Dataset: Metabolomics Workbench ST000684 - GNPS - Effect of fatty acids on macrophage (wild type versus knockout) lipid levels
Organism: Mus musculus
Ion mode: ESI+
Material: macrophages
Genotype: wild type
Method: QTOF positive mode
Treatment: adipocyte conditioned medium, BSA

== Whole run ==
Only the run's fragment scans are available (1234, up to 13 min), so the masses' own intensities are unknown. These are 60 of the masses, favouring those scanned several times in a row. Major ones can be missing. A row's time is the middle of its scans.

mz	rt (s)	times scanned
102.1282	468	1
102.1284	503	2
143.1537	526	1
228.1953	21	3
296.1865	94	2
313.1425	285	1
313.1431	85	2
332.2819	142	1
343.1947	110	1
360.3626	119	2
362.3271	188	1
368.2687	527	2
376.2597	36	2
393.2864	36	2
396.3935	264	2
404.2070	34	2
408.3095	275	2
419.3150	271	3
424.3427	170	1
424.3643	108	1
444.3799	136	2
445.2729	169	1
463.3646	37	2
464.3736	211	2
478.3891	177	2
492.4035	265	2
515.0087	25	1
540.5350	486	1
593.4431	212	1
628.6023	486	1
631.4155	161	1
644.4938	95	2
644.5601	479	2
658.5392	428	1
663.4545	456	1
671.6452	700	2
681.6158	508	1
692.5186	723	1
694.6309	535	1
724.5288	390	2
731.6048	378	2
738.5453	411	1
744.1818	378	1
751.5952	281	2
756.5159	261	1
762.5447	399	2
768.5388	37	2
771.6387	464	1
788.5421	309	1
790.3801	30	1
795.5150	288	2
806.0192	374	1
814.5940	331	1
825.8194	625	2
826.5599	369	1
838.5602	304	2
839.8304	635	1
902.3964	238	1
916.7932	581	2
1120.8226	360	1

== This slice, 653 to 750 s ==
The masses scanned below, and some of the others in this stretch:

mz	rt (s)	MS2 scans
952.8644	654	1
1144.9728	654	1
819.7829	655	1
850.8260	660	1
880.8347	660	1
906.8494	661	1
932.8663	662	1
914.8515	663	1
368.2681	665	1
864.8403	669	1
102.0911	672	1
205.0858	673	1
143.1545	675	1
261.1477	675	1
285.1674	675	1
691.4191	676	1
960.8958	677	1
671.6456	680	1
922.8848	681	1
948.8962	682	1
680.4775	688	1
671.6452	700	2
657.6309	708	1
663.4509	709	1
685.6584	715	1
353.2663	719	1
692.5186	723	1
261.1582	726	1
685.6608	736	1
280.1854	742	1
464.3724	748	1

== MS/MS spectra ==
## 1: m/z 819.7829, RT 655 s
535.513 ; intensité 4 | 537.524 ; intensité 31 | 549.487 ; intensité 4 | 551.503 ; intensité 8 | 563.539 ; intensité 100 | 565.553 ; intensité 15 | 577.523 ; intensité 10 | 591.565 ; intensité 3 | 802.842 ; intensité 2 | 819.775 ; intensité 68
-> C53H103O5+; most likely C53H102O5 as [M+H]+. No structure assigned. Estimated probability 0.98.
Peak formulas, by exact mass:
- 819.775 precursor
- 577.523 C37H69O4+
- 565.553 C37H73O3+
- 563.539 C37H71O3+
- 551.503 C35H67O4+
- 537.524 C35H69O3+

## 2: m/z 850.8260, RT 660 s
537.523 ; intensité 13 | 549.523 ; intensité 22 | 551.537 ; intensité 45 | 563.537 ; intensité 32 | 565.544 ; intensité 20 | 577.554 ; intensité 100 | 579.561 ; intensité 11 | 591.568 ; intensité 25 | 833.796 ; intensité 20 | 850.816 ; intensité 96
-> Best ion formula, uncertain: C54H108NO5+.
Peak formulas, by exact mass:
- 850.816 precursor
- 833.796 C54H105O5+ (loss of NH3)
- 591.568 C39H75O3+
- 577.554 C38H73O3+
- 563.537 C37H71O3+
- 551.537 C36H71O3+
- 549.523 C36H69O3+
- 537.523 C35H69O3+

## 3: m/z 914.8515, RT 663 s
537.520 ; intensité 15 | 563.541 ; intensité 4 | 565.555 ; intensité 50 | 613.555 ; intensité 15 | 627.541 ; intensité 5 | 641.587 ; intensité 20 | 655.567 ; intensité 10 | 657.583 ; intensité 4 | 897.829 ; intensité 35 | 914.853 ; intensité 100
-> Best ion formula, uncertain: C59H112NO5+.
Peak formulas, by exact mass:
- 914.853 precursor
- 897.829 C59H109O5+ (loss of NH3)
- 657.583 C43H77O4+
- 641.587 C43H77O3+
- 613.555 C41H73O3+
- 565.555 C37H73O3+
- 563.541 C37H71O3+
- 537.520 C35H69O3+

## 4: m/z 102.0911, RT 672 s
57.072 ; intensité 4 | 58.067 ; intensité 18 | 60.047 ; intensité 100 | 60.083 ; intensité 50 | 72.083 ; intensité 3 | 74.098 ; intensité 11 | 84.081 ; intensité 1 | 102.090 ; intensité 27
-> Best ion formula, uncertain: C5H12NO+.

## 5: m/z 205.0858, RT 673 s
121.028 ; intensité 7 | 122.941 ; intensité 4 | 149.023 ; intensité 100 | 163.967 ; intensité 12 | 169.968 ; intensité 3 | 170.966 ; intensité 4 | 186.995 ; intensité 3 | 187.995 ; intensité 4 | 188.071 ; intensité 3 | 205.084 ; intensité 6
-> Likely Monobutyl phthalate, CCCCOC(=O)c1ccccc1C(=O)O or a close isomer (C12H14O4, [M+H-H2O]+). Estimated probability 0.83.
Chance of each structure for C12H14O4 [M+H-H2O]+:
- Monobutyl phthalate, CCCCOC(=O)c1ccccc1C(=O)O, p=0.40
- other, p=0.60
Peak formulas, by exact mass:
- 205.084 precursor
- 149.023 C8H5O3+ (loss of C4H8)
- 121.028 C7H5O2+ (loss of C5H8O)

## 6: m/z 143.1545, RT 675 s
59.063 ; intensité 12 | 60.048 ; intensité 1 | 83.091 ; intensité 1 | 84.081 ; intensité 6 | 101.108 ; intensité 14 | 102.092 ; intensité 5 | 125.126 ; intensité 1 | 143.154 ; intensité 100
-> C8H19N2+; most likely C8H18N2 as [M+H]+. No structure assigned. Estimated probability 0.87. Class: Organonitrogen compounds.
Chance of each structure for C8H18N2 [M+H]+:
- N,N'-di(propan-2-yl)ethene-1,2-diamine, CC(C)NC=CNC(C)C, p=0.06
- N,N'-di(propan-2-yl)ethanimidamide, CC(=NC(C)C)NC(C)C, p=0.06
- other, p=0.88
Peak formulas, by exact mass:
- 143.154 precursor
- 101.108 C5H13N2+ (loss of C3H6)
- 84.081 C5H10N+ (loss of C3H9N)

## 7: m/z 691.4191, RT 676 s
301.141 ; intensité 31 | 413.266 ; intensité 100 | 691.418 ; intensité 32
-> Best ion formula, uncertain: C40H60NaO8+. A better scan would help confirm this. Estimated probability 0.88.
Peak formulas, by exact mass:
- 691.418 precursor
- 301.141 C16H22NaO4+

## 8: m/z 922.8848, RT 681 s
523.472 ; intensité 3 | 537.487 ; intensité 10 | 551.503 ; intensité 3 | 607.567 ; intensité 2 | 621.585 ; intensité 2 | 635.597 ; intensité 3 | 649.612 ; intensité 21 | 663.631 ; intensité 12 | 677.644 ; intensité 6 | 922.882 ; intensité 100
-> Lipid: TG 55:0 (C58H112O6, [M+NH4]+). Only the total of carbons and double bonds is known.
Peak formulas, by exact mass:
- 922.882 precursor
- 677.644 C44H85O4+
- 663.631 C43H83O4+
- 649.612 C42H81O4+
- 635.597 C41H79O4+
- 621.585 C40H77O4+
- 607.567 C39H75O4+
- 551.503 C35H67O4+
- 537.487 C34H65O4+
- 523.472 C33H63O4+

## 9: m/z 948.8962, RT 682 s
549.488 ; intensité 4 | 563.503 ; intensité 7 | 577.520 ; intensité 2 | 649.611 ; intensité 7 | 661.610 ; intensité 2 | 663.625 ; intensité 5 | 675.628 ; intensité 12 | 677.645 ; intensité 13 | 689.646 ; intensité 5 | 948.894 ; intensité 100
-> Lipid: TG 57:1 (C60H114O6, [M+NH4]+).
Peak formulas, by exact mass:
- 948.894 precursor
- 689.646 C45H85O4+
- 677.645 C44H85O4+
- 675.628 C44H83O4+
- 663.625 C43H83O4+
- 661.610 C43H81O4+
- 649.611 C42H81O4+
- 577.520 C37H69O4+
- 563.503 C36H67O4+
- 549.488 C35H65O4+

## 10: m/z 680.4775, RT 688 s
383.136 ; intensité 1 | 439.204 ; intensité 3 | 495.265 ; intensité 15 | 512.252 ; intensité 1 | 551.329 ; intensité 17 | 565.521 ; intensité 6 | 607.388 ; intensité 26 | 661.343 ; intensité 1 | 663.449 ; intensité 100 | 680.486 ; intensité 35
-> Likely Tris(2,4-di-tert-butylphenyl)phosphate, CC(C)(C)c1ccc(OP(=O)(Oc2ccc(C(C)(C)C)cc2C(C)(C)C)Oc2ccc(C(C)(C)C)cc2C(C)(C)C)c(C(C)(C)C)c1 or a close isomer (C42H63O4P, [M+NH4]+). Estimated probability 0.78.
Chance of each structure for C42H63O4P [M+NH4]+:
- Tris(2,4-di-tert-butylphenyl)phosphate, CC(C)(C)c1ccc(OP(=O)(Oc2ccc(C(C)(C)C)cc2C(C)(C)C)Oc2ccc(C(C)(C)C)cc2C(C)(C)C)c(C(C)(C)C)c1, p=0.36
- tris(3,5-ditert-butylphenyl) phosphate, CC(C)(C)c1cc(OP(=O)(Oc2cc(C(C)(C)C)cc(C(C)(C)C)c2)Oc2cc(C(C)(C)C)cc(C(C)(C)C)c2)cc(C(C)(C)C)c1, p=0.04
- other, p=0.60
Peak formulas, by exact mass:
- 680.486 precursor
- 663.449 C42H64O4P+ (loss of NH3)
- 607.388 C38H56O4P+ (loss of C4H11N)
- 551.329 C34H48O4P+
- 495.265 C30H40O4P+

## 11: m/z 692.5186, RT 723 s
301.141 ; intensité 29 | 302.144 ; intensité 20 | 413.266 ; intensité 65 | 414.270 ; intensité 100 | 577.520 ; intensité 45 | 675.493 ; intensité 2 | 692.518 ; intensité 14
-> Best ion formula, uncertain: C37H75NO8P+. A better scan would help confirm this. Estimated probability 0.68.
Peak formulas, by exact mass:
- 692.518 precursor
- 413.266 C19H42O7P+
- 301.141 C11H26O7P+

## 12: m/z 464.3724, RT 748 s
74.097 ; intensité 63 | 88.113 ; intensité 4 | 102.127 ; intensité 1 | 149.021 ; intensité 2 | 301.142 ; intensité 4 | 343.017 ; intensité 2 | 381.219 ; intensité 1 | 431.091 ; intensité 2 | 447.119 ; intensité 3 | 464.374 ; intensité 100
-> Best ion formula, uncertain: C28H50NO4+. Estimated probability 0.76.
Peak formulas, by exact mass:
- 464.374 precursor
- 88.113 C5H14N+
- 74.097 C4H12N+

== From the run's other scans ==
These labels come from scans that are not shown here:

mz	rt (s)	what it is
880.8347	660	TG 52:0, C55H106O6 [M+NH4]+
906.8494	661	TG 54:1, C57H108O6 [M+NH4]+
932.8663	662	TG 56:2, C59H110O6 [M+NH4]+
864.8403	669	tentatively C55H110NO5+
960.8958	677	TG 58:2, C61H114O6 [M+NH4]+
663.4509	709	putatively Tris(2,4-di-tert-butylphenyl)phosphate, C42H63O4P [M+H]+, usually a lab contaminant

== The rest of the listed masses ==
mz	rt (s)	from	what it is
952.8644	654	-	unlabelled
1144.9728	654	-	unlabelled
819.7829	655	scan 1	probably C53H102O5 [M+H]+
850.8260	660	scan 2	tentatively C54H108NO5+
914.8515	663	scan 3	tentatively C59H112NO5+
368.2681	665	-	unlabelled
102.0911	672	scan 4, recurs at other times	tentatively C5H12NO+ (perhaps background, or a peak's tail)
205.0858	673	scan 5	likely Monobutyl phthalate or an isomer, C12H14O4 [M+H-H2O]+, usually a lab contaminant
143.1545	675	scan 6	probably C8H18N2 [M+H]+
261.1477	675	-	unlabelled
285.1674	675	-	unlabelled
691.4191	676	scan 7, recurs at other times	tentatively C40H60NaO8+ (perhaps background, or a peak's tail)
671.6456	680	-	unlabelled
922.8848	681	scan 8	TG 55:0, C58H112O6 [M+NH4]+
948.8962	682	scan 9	TG 57:1, C60H114O6 [M+NH4]+
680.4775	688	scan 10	likely Tris(2,4-di-tert-butylphenyl)phosphate or an isomer, C42H63O4P [M+NH4]+, usually a lab contaminant
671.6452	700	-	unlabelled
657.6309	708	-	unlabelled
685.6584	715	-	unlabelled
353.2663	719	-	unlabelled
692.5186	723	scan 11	tentatively C37H75NO8P+
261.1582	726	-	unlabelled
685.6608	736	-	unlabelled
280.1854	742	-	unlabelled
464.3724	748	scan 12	tentatively C28H50NO4+